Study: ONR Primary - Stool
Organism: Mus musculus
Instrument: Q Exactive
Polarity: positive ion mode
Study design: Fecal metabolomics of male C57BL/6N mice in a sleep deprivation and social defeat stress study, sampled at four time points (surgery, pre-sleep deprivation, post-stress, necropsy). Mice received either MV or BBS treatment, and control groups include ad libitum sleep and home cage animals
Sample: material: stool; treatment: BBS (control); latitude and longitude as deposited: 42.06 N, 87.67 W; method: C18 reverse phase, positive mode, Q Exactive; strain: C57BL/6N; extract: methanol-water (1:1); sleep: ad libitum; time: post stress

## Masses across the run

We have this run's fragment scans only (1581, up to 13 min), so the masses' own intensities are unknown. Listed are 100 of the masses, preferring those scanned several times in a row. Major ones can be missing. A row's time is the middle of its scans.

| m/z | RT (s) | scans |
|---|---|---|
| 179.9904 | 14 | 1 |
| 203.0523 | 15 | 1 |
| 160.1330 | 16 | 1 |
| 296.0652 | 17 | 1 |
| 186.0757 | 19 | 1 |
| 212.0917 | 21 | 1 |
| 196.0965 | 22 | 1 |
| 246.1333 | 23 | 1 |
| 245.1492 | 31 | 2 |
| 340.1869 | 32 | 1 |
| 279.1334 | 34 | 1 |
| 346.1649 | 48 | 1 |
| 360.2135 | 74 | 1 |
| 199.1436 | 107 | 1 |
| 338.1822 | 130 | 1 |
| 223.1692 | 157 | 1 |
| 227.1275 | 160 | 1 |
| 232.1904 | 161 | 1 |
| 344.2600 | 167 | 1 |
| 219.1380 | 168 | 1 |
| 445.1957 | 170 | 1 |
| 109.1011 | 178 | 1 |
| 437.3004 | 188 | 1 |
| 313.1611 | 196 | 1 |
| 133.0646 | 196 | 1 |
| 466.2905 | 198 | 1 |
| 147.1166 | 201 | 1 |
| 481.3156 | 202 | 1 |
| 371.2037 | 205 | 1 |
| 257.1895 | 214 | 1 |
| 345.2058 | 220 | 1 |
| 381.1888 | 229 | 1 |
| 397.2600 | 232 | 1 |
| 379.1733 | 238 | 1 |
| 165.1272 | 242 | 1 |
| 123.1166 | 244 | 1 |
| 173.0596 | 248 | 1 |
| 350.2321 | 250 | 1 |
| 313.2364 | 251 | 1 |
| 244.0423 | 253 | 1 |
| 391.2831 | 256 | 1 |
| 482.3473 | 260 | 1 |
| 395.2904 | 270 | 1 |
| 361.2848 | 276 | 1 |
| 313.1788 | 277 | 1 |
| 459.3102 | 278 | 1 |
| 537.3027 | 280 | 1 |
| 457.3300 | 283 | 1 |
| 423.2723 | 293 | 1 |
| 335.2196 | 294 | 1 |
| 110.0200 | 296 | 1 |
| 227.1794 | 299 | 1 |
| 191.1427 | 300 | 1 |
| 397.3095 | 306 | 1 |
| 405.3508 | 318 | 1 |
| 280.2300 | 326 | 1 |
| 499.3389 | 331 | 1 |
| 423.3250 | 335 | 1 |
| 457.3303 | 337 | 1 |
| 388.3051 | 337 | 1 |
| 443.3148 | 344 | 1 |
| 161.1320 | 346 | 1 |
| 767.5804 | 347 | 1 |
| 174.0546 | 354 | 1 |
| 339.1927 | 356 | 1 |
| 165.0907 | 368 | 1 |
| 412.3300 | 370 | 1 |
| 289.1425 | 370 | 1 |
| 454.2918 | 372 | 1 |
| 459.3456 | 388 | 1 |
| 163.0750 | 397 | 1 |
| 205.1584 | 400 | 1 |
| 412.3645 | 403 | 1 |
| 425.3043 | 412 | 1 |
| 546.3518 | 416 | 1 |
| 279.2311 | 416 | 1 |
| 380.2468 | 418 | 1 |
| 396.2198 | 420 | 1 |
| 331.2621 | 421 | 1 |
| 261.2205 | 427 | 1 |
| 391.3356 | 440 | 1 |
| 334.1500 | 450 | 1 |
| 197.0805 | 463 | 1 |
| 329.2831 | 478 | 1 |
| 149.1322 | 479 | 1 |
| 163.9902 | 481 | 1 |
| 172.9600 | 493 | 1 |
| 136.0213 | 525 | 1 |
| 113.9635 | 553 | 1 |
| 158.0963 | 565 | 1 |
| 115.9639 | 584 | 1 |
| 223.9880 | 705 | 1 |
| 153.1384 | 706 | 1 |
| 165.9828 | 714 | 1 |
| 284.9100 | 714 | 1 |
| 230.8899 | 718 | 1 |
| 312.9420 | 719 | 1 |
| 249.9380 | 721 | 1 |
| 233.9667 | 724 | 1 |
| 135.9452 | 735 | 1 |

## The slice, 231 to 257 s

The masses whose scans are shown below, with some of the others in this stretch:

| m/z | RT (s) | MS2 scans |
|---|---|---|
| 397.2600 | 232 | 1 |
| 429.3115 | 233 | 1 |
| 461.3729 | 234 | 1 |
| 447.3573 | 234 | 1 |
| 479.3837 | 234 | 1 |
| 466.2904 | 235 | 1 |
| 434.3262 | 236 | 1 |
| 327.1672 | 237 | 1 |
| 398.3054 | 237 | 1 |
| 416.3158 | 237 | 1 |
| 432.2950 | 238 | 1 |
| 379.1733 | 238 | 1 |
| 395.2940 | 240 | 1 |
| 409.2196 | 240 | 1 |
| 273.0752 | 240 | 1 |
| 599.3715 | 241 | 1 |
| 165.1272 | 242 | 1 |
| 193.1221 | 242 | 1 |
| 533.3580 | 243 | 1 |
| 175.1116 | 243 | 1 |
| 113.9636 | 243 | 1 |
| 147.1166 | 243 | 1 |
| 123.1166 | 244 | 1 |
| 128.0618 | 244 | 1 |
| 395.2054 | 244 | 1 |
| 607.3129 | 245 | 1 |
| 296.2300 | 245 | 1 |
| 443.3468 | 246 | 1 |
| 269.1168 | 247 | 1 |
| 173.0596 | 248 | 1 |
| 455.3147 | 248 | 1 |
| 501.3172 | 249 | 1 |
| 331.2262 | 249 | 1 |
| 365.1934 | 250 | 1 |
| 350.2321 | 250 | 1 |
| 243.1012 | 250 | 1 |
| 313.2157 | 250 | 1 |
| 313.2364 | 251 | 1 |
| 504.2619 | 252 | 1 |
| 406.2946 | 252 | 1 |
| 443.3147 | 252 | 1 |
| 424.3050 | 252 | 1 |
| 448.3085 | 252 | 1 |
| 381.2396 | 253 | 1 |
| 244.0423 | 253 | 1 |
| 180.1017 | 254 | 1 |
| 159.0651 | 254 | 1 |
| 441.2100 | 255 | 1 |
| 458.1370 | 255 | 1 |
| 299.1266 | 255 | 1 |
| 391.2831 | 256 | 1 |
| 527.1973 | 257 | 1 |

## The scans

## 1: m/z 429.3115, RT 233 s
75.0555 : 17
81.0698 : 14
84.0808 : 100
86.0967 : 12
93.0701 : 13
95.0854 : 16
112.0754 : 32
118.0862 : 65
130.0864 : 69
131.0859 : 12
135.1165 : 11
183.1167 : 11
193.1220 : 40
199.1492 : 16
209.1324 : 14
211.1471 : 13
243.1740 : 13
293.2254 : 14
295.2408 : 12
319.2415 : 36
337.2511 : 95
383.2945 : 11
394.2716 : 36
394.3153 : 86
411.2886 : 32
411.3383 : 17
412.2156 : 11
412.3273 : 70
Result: Small ions: 135.1165 C10H15+, 131.0859 C10H11+, 130.0864 C6H12NO2+, 118.0862 C5H12NO2+, 112.0754 C6H10NO+, 95.0854 C7H11+, 93.0701 C7H9+, 86.0967 C5H12N+, 84.0808 C5H10N+, 81.0698 C6H9+, 75.0555 C2H7N2O+.

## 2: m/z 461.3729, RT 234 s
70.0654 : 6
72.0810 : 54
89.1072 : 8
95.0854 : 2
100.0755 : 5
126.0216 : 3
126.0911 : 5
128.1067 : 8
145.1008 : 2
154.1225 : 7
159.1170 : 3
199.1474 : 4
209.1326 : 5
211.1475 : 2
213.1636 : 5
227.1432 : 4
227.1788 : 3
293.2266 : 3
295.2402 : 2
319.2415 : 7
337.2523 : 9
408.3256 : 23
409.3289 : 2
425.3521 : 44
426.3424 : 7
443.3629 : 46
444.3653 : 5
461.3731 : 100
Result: The ion is C28H49N2O3+. Estimated probability 1.00. Likely class: Steroids and steroid derivatives.
Assigned peaks: 70.0654 C4H8N+; 72.0810 C4H10N+; 89.1072 C4H13N2+; 95.0854 C7H11+; 100.0755 C5H10NO+; 126.0911 C7H12NO+; 128.1067 C7H14NO+; 154.1225 C9H16NO+; 159.1170 C12H15+; 199.1474 C15H19+; 209.1326 C16H17+; 211.1475 C16H19+; 213.1636 C16H21+; 227.1432 C16H19O+; 227.1788 C17H23+; 408.3256 C28H42NO+ (loss of 2 H2O + NH3); 425.3521 C28H45N2O+ (loss of 2 H2O); 443.3629 C28H47N2O2+ (loss of H2O); 461.3731 precursor

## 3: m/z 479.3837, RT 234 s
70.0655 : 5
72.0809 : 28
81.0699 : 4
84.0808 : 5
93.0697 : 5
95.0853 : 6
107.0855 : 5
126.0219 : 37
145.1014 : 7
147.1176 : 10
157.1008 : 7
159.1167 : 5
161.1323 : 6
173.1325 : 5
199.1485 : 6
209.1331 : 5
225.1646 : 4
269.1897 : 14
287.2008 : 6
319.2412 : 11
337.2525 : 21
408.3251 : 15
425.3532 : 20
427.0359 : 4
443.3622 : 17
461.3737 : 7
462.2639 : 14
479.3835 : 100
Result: [M+H]+ of C28H50N2O4; probably Putrescine-CA, CC(CCC(=O)NCCCCN)C1CCC2C3C(O)CC4CC(O)CCC4(C)C3CC(O)C12C or a near isomer. Estimated probability 0.84. Likely class: Steroids and steroid derivatives.
Assigned peaks: 70.0655 C4H8N+; 72.0809 C4H10N+; 81.0699 C6H9+; 84.0808 C5H10N+; 93.0697 C7H9+; 95.0853 C7H11+; 107.0855 C8H11+; 145.1014 C11H13+; 147.1176 C11H15+; 157.1008 C12H13+; 159.1167 C12H15+; 161.1323 C12H17+; 173.1325 C13H17+; 199.1485 C15H19+; 209.1331 C16H17+; 408.3251 C28H42NO+; 425.3532 C28H45N2O+ (loss of 3 H2O); 443.3622 C28H47N2O2+ (loss of 2 H2O); 461.3737 C28H49N2O3+ (loss of H2O); 479.3835 precursor
Possible structures for C28H50N2O4 [M+H]+ (probability): Putrescine-CA, CC(CCC(=O)NCCCCN)C1CCC2C3C(O)CC4CC(O)CCC4(C)C3CC(O)C12C, p=0.15; CC(CCC(=O)NCCCCN)C1CCC2C3C(O)C(O)C4CC(O)CCC4(C)C3CCC12C (in silico), p=0.07; something else, p=0.78

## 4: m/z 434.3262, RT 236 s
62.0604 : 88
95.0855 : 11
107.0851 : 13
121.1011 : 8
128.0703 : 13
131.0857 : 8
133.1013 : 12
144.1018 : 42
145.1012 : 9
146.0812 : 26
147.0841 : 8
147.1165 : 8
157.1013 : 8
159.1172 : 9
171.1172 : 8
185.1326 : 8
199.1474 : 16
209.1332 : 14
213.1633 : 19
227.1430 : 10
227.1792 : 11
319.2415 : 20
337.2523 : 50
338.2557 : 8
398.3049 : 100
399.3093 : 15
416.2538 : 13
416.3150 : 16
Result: [M+H-H2O]+ of C26H45NO5; probably CC(CCC(=O)OCCN)C1CCC2C3C(O)CC4CC(O)CCC4(C)C3CC(O)C12C or a near isomer. Estimated probability 0.76. Likely class: Steroids and steroid derivatives.
Assigned peaks: 62.0604 C2H8NO+; 95.0855 C7H11+; 107.0851 C8H11+; 121.1011 C9H13+; 128.0703 C6H10NO2+; 131.0857 C10H11+; 133.1013 C10H13+; 144.1018 C7H14NO2+; 145.1012 C11H13+; 146.0812 C6H12NO3+; 147.1165 C11H15+; 157.1013 C12H13+; 159.1172 C12H15+; 171.1172 C13H15+; 185.1326 C14H17+; 199.1474 C15H19+; 209.1332 C16H17+; 213.1633 C16H21+; 227.1430 C16H19O+; 227.1792 C17H23+; 319.2415 C24H31+; 337.2523 C24H33O+; 398.3049 C26H40NO2+ (loss of 2 H2O); 416.3150 C26H42NO3+ (loss of H2O)
Possible structures for C26H45NO5 [M+H-H2O]+ (probability): CC(CCC(=O)OCCN)C1CCC2C3C(O)CC4CC(O)CCC4(C)C3CC(O)C12C, p=0.39; CC(CCC(=O)NCCO)C1CCC2C3C(O)CC4CC(O)CCC4(C)C3CC(O)C12C (in silico), p=0.04; something else, p=0.57

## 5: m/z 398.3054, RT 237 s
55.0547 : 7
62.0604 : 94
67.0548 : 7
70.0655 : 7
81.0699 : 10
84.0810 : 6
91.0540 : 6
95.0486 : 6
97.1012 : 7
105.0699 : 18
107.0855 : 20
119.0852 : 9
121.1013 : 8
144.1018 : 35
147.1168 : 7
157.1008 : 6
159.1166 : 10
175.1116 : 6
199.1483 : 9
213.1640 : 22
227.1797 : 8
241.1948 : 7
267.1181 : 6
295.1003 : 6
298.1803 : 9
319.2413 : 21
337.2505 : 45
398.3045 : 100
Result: C26H40NO2+; most likely C26H43NO4 as [M+H-2H2O]+. No structure assigned. Estimated probability 0.81. Likely class: Steroids and steroid derivatives.
Assigned peaks: 55.0547 C4H7+; 62.0604 C2H8NO+; 67.0548 C5H7+; 70.0655 C4H8N+; 81.0699 C6H9+; 84.0810 C5H10N+; 91.0540 C7H7+; 95.0486 C6H7O+; 97.1012 C7H13+; 105.0699 C8H9+; 107.0855 C8H11+; 119.0852 C9H11+; 121.1013 C9H13+; 144.1018 C7H14NO2+; 147.1168 C11H15+; 157.1008 C12H13+; 159.1166 C12H15+; 175.1116 C12H15O+; 199.1483 C15H19+; 213.1640 C16H21+; 227.1797 C17H23+; 241.1948 C18H25+; 298.1803 C19H24NO2+; 319.2413 C24H31+; 398.3045 precursor

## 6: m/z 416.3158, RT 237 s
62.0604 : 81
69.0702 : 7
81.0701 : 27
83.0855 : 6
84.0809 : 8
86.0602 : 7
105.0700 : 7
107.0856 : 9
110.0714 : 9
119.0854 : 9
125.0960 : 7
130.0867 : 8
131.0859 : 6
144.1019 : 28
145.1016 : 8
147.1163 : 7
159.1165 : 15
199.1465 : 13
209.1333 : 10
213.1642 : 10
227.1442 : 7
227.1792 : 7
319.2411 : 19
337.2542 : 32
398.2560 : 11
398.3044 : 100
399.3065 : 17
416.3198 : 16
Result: Elutes with scan 4, and the two masses fit one molecule, C26H45NO5, as [M+H-H2O]+ there and [M+H-2H2O]+ here. The ion is then C26H42NO3+.
Assigned peaks: 62.0604 C2H8NO+; 69.0702 C5H9+; 81.0701 C6H9+; 83.0855 C6H11+; 84.0809 C5H10N+; 86.0602 C4H8NO+; 105.0700 C8H9+; 107.0856 C8H11+; 119.0854 C9H11+; 125.0960 C8H13O+; 130.0867 C6H12NO2+; 131.0859 C10H11+; 144.1019 C7H14NO2+; 145.1016 C11H13+; 147.1163 C11H15+; 159.1165 C12H15+; 213.1642 C16H21+; 227.1792 C17H23+; 319.2411 C24H31+; 398.3044 C26H40NO2+ (loss of H2O); 416.3198 precursor

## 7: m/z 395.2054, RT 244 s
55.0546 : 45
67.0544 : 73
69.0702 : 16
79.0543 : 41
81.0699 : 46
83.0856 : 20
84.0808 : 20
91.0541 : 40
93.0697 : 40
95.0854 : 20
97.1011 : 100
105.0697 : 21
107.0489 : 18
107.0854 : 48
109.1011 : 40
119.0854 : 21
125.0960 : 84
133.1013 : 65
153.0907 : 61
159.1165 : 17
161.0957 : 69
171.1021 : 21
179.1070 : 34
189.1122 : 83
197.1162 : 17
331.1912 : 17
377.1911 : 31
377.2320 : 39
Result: Ion C21H31O7+; neutral C21H30O7, RDBE 7; structure open.
Assigned peaks: 55.0546 C4H7+; 67.0544 C5H7+; 69.0702 C5H9+; 79.0543 C6H7+; 81.0699 C6H9+; 83.0856 C6H11+; 91.0541 C7H7+; 93.0697 C7H9+; 95.0854 C7H11+; 97.1011 C7H13+; 105.0697 C8H9+; 107.0489 C7H7O+; 107.0854 C8H11+; 109.1011 C8H13+; 119.0854 C9H11+; 125.0960 C8H13O+; 133.1013 C10H13+; 153.0907 C9H13O2+; 159.1165 C12H15+; 161.0957 C11H13O+; 171.1021 C9H15O3+; 179.1070 C11H15O2+; 189.1122 C9H17O4+; 197.1162 C11H17O3+; 331.1912 C20H27O4+ (loss of CH2O2 + H2O)

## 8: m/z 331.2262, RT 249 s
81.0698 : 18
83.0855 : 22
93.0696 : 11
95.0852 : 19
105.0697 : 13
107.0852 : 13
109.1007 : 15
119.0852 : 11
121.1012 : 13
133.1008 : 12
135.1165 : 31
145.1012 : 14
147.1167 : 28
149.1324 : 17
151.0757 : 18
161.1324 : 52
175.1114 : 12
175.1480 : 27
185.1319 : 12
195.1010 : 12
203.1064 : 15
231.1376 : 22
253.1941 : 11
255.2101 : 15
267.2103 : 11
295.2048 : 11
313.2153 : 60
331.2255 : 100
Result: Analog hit: Muricholic acid | CC(CCC(=O)O)C1CCC2C3C(O)C(O)C4CC(O)CCC4(C)C3CCC12C | [M+H-2H2O]+ | delta -42.0470 | -C3H6. That gives C21H31O3+. The link is tentative.
Assigned peaks: 81.0698 C6H9+; 83.0855 C6H11+; 93.0696 C7H9+; 95.0852 C7H11+; 105.0697 C8H9+; 107.0852 C8H11+; 109.1007 C8H13+; 119.0852 C9H11+; 121.1012 C9H13+; 133.1008 C10H13+; 135.1165 C10H15+; 145.1012 C11H13+; 147.1167 C11H15+; 149.1324 C11H17+; 151.0757 C9H11O2+; 161.1324 C12H17+; 175.1114 C12H15O+; 175.1480 C13H19+; 185.1319 C14H17+; 203.1064 C13H15O2+; 255.2101 C19H27+ (loss of C2H4O3); 295.2048 C21H27O+ (loss of 2 H2O); 313.2153 C21H29O2+ (loss of H2O); 331.2255 precursor

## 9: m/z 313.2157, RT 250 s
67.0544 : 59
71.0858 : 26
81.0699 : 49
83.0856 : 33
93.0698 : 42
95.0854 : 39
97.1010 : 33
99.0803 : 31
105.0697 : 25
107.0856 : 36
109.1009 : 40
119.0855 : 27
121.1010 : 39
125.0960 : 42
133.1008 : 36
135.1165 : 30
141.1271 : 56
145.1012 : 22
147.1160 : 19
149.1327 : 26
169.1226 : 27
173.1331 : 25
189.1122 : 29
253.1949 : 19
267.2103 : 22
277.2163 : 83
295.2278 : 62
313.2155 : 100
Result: The ion is C21H29O2+. Estimated probability 1.00.
Assigned peaks: 67.0544 C5H7+; 71.0858 C5H11+; 81.0699 C6H9+; 83.0856 C6H11+; 93.0698 C7H9+; 95.0854 C7H11+; 97.1010 C7H13+; 99.0803 C6H11O+; 105.0697 C8H9+; 107.0856 C8H11+; 109.1009 C8H13+; 119.0855 C9H11+; 121.1010 C9H13+; 125.0960 C8H13O+; 133.1008 C10H13+; 135.1165 C10H15+; 141.1271 C9H17O+; 145.1012 C11H13+; 147.1160 C11H15+; 149.1327 C11H17+; 169.1226 C10H17O2+; 173.1331 C13H17+; 253.1949 C19H25+ (loss of C2H4O2); 267.2103 C20H27+ (loss of CH2O2); 313.2155 precursor

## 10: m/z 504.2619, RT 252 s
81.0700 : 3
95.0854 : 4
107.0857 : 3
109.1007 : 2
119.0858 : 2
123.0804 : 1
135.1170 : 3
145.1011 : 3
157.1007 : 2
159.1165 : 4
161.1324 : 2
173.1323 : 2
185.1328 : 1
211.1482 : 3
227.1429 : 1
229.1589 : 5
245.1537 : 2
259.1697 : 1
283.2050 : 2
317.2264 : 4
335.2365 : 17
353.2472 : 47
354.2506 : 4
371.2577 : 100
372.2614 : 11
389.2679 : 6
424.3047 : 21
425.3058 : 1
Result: Ion formula probably C24H42NO8S+. Some main peaks are unassigned, so the spectrum may be mixed.

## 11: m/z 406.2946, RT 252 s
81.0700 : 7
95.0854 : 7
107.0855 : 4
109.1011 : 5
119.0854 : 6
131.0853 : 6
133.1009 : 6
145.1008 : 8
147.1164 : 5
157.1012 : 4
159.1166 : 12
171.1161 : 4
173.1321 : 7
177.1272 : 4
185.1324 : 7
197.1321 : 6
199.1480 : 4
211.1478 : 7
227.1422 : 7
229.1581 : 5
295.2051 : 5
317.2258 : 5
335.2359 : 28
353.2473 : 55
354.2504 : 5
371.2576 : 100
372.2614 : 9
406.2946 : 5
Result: C24H40NO4+; most likely C24H36O4 as [M+NH4]+. No structure assigned. Estimated probability 0.84. Likely class: Steroids and steroid derivatives.
Assigned peaks: 81.0700 C6H9+; 95.0854 C7H11+; 107.0855 C8H11+; 109.1011 C8H13+; 119.0854 C9H11+; 131.0853 C10H11+; 133.1009 C10H13+; 145.1008 C11H13+; 147.1164 C11H15+; 159.1166 C12H15+; 171.1161 C13H15+; 173.1321 C13H17+; 177.1272 C12H17O+; 185.1324 C14H17+; 197.1321 C15H17+; 199.1480 C15H19+; 211.1478 C16H19+; 229.1581 C16H21O+; 295.2051 C21H27O+; 317.2258 C24H29+; 335.2359 C24H31O+; 353.2473 C24H33O2+ (loss of 2 H2O + NH3); 371.2576 C24H35O3+ (loss of H2O + NH3); 406.2946 precursor

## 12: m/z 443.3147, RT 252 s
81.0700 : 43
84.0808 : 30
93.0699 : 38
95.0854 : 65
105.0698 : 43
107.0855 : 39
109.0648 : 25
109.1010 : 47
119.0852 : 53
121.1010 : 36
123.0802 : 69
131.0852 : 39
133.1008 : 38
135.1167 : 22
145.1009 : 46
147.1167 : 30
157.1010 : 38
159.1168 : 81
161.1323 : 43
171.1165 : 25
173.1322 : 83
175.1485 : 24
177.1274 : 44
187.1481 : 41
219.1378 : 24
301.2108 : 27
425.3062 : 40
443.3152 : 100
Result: Small ions: 173.1322 C13H17+, 171.1165 C13H15+, 161.1323 C12H17+, 159.1168 C12H15+, 157.1010 C12H13+, 147.1167 C11H15+, 145.1009 C11H13+, 135.1167 C10H15+, 133.1008 C10H13+, 131.0852 C10H11+, 123.0802 C8H11O+, 121.1010 C9H13+, 119.0852 C9H11+, 109.1010 C8H13+, 109.0648 C7H9O+, 107.0855 C8H11+, 105.0698 C8H9+, 95.0854 C7H11+, 93.0699 C7H9+, 84.0808 C5H10N+, 81.0700 C6H9+.

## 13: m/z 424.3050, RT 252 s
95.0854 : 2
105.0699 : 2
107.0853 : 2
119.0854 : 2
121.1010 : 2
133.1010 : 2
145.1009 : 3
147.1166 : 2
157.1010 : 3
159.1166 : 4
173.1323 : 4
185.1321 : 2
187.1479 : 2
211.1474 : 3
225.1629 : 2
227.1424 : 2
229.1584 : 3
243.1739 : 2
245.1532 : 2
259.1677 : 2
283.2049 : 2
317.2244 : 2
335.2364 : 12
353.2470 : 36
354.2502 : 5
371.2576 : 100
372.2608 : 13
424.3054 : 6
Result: [M+NH4]+ of C24H38O5; probably 3-Dehydrocholic acid, CC(CCC(=O)O)C1CCC2C3C(O)CC4CC(=O)CCC4(C)C3CC(O)C12C or a near isomer. Estimated probability 0.88. Likely class: Steroids and steroid derivatives.
Assigned peaks: 173.1323 C13H17+; 335.2364 C24H31O+; 353.2470 C24H33O2+; 371.2576 C24H35O3+ (loss of 2 H2O + NH3); 424.3054 precursor
Possible structures for C24H38O5 [M+NH4]+ (probability): 3-Dehydrocholic acid, CC(CCC(=O)O)C1CCC2C3C(O)CC4CC(=O)CCC4(C)C3CC(O)C12C, p=0.39; something else, p=0.61

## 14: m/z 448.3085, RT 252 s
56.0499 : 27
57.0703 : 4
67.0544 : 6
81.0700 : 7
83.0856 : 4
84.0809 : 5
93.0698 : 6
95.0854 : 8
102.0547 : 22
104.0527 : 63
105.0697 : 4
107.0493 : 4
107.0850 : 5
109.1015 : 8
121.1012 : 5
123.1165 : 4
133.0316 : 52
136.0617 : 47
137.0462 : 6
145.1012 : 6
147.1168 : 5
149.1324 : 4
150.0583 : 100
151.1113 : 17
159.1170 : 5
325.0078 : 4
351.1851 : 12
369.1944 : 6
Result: Ranked ion formulas (unconfirmed): C23H46NO5S+, score 0.60. Top candidate: [M+H]+ of C23H45NO5S. Assuming C23H46NO5S+: fragment formulas: 159.1170 C12H15+, 151.1113 C10H15O+, 150.0583 C5H12NO2S+, 147.1168 C11H15+, 145.1012 C11H13+, 133.0316 C5H9O2S+, 121.1012 C9H13+, 109.1015 C8H13+, 107.0850 C8H11+, 107.0493 C7H7O+, 104.0527 C4H10NS+, 102.0547 C4H8NO2+, 95.0854 C7H11+, 93.0698 C7H9+, 84.0809 C5H10N+, 81.0700 C6H9+, 67.0544 C5H7+, 56.0499 C3H6N+.

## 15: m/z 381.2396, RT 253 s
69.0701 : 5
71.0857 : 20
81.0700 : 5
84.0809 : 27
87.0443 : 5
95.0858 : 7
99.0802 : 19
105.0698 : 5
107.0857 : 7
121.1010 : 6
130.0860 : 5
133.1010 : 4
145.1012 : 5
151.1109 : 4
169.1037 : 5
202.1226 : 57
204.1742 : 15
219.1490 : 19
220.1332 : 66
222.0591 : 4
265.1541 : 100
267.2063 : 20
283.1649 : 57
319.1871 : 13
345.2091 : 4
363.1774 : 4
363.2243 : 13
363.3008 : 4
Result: Small ions: 121.1010 C9H13+, 107.0857 C8H11+, 105.0698 C8H9+, 99.0802 C6H11O+, 95.0858 C7H11+, 84.0809 C5H10N+, 71.0857 C5H11+, 69.0701 C5H9+.

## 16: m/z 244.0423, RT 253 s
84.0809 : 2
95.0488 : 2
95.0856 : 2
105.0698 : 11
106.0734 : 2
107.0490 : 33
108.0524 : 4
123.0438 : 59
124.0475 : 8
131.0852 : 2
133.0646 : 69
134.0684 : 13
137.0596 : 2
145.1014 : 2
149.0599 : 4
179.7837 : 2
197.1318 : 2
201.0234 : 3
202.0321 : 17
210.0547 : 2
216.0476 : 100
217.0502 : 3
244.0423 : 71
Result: Ion formula probably C13H10NO2S+. Estimated probability 0.78.
Assigned peaks: 107.0490 C7H7O+; 123.0438 C7H7O2+; 202.0321 C11H8NOS+ (loss of C2H2O); 216.0476 C12H10NOS+ (loss of CO); 244.0423 precursor

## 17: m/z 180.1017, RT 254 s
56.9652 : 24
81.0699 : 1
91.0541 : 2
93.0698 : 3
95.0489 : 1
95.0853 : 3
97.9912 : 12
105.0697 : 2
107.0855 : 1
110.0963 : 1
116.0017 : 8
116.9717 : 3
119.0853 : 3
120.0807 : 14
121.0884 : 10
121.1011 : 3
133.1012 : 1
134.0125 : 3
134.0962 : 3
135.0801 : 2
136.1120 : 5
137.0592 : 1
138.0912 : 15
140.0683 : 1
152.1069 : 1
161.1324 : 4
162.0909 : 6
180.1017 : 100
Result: The ion is C10H14NO2+. Estimated probability 0.99.
Assigned peaks: 81.0699 C6H9+ (loss of C4H5NO2); 91.0541 C7H7+ (loss of C3H7NO2); 93.0698 C7H9+ (loss of C3H5NO2); 95.0489 C6H7O+ (loss of C4H7NO); 95.0853 C7H11+ (loss of C3H3NO2); 105.0697 C8H9+ (loss of C2H5NO2); 107.0855 C8H11+ (loss of C2H3NO2); 110.0963 C7H12N+ (loss of C3H2O2); 119.0853 C9H11+ (loss of CH3NO2); 120.0807 C8H10N+ (loss of C2H4O2); 121.0884 C8H11N+•; 121.1011 C9H13+ (loss of CHNO2); 134.0962 C9H12N+ (loss of CH2O2); 135.0801 C9H11O+ (loss of CH3NO); 136.1120 C9H14N+ (loss of CO2); 137.0592 C8H9O2+ (loss of C2H5N); 138.0912 C8H12NO+ (loss of C2H2O); 152.1069 C9H14NO+ (loss of CO); 162.0909 C10H12NO+ (loss of H2O); 180.1017 precursor

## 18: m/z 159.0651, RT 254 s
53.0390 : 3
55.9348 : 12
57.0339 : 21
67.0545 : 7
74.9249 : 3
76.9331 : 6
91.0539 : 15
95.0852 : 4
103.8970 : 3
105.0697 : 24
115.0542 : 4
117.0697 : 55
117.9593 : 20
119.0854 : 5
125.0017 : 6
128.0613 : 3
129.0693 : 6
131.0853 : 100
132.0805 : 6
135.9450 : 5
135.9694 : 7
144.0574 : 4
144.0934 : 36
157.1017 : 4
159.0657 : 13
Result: Ion formula probably C7H11O4+. A better scan would help confirm this.

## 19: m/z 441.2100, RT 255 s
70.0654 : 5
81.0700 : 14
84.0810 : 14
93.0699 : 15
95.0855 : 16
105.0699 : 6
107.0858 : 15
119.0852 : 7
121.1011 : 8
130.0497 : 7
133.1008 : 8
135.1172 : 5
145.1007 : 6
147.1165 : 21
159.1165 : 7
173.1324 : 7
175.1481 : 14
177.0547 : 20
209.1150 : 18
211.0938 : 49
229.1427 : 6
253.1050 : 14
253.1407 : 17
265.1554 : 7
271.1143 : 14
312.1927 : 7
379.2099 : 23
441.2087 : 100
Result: Small ions: 173.1324 C13H17+, 159.1165 C12H15+, 147.1165 C11H15+, 145.1007 C11H13+, 135.1172 C10H15+, 133.1008 C10H13+, 130.0497 C5H8NO3+, 121.1011 C9H13+, 119.0852 C9H11+, 107.0858 C8H11+, 105.0699 C8H9+, 95.0855 C7H11+, 93.0699 C7H9+, 84.0810 C5H10N+, 81.0700 C6H9+, 70.0654 C4H8N+.

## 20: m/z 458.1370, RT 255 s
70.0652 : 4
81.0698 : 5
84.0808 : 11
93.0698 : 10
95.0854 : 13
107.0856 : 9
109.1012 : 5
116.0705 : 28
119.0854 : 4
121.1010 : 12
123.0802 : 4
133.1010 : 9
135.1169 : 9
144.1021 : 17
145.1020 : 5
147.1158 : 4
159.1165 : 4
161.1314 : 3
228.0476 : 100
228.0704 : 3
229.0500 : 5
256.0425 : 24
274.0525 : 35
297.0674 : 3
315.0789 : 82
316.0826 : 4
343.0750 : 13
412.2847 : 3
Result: Ranked ion formulas (unconfirmed): C22H24N3O6S+, score 0.45. Small ions: 144.1021 C7H14NO2+, 135.1169 C10H15+, 133.1010 C10H13+, 121.1010 C9H13+, 116.0705 C5H10NO2+, 109.1012 C8H13+, 107.0856 C8H11+, 95.0854 C7H11+, 93.0698 C7H9+, 84.0808 C5H10N+.

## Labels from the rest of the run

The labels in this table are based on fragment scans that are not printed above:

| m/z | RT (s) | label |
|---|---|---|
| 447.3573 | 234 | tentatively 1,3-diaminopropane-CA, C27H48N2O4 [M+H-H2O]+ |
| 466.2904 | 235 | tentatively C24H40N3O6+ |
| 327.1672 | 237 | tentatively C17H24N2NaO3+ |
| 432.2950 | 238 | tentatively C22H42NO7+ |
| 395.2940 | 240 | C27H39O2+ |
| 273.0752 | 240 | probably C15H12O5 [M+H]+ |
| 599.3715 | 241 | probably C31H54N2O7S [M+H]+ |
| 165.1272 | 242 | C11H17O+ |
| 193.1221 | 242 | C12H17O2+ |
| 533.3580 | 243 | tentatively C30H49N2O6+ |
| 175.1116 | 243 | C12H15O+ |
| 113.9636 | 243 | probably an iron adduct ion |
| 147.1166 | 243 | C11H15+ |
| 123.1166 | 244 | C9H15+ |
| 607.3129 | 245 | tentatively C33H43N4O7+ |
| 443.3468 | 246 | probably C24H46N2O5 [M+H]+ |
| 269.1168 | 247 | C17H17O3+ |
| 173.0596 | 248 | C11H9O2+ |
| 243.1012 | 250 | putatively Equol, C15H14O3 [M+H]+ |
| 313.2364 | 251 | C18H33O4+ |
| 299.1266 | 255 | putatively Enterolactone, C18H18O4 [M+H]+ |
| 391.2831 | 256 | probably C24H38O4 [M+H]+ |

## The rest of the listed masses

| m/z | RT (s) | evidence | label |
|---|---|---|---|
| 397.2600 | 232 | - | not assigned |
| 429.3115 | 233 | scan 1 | not assigned |
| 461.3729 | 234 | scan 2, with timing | probably [M+H-H2O]+ of the molecule that gives 479.3837 (likely Putrescine-CA or an isomer) |
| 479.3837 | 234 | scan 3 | likely Putrescine-CA or an isomer, C28H50N2O4 [M+H]+ |
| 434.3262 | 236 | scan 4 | likely CC(CCC(=O)OCCN)C1CCC2C3C(O)CC4CC(O)CCC4(C)C3CC(O)C12C or an isomer, C26H45NO5 [M+H-H2O]+ |
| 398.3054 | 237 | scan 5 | probably C26H43NO4 [M+H-2H2O]+ |
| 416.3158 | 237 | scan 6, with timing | probably [M+H-2H2O]+ of the molecule that gives 434.3262 (C26H45NO5) |
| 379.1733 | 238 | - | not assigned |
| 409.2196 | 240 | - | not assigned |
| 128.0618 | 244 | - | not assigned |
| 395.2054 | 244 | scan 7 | C21H31O7+ |
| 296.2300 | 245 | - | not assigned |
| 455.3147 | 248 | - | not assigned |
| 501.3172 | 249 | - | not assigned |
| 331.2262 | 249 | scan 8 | C21H31O3+ |
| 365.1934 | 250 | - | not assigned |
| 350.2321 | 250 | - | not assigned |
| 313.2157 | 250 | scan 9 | C21H29O2+ |
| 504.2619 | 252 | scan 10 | tentatively C24H42NO8S+ (the spectrum may be mixed) |
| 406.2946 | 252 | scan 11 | probably C24H36O4 [M+NH4]+ |
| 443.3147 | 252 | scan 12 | not assigned |
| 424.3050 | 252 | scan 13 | likely 3-Dehydrocholic acid or an isomer, C24H38O5 [M+NH4]+ |
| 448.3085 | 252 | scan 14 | not assigned |
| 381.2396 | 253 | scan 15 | not assigned |
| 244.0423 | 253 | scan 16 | tentatively C13H10NO2S+ |
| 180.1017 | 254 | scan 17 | C10H14NO2+ |
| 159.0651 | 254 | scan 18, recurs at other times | tentatively C7H11O4+ (perhaps background, or a peak's tail) |
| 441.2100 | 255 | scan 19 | not assigned |
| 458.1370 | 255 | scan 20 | not assigned |
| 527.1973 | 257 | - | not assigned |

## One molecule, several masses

- At 234 s, 2 masses probably come from one molecule, likely Putrescine-CA or an isomer (C28H50N2O4): 479.3837 [M+H]+ and 461.3729 [M+H-H2O]+.
- At 236 s, 2 masses probably come from one molecule, likely CC(CCC(=O)OCCN)C1CCC2C3C(O)CC4CC(O)CCC4(C)C3CC(O)C12C or an isomer (C26H45NO5): 434.3262 [M+H-H2O]+ and 416.3158 [M+H-2H2O]+.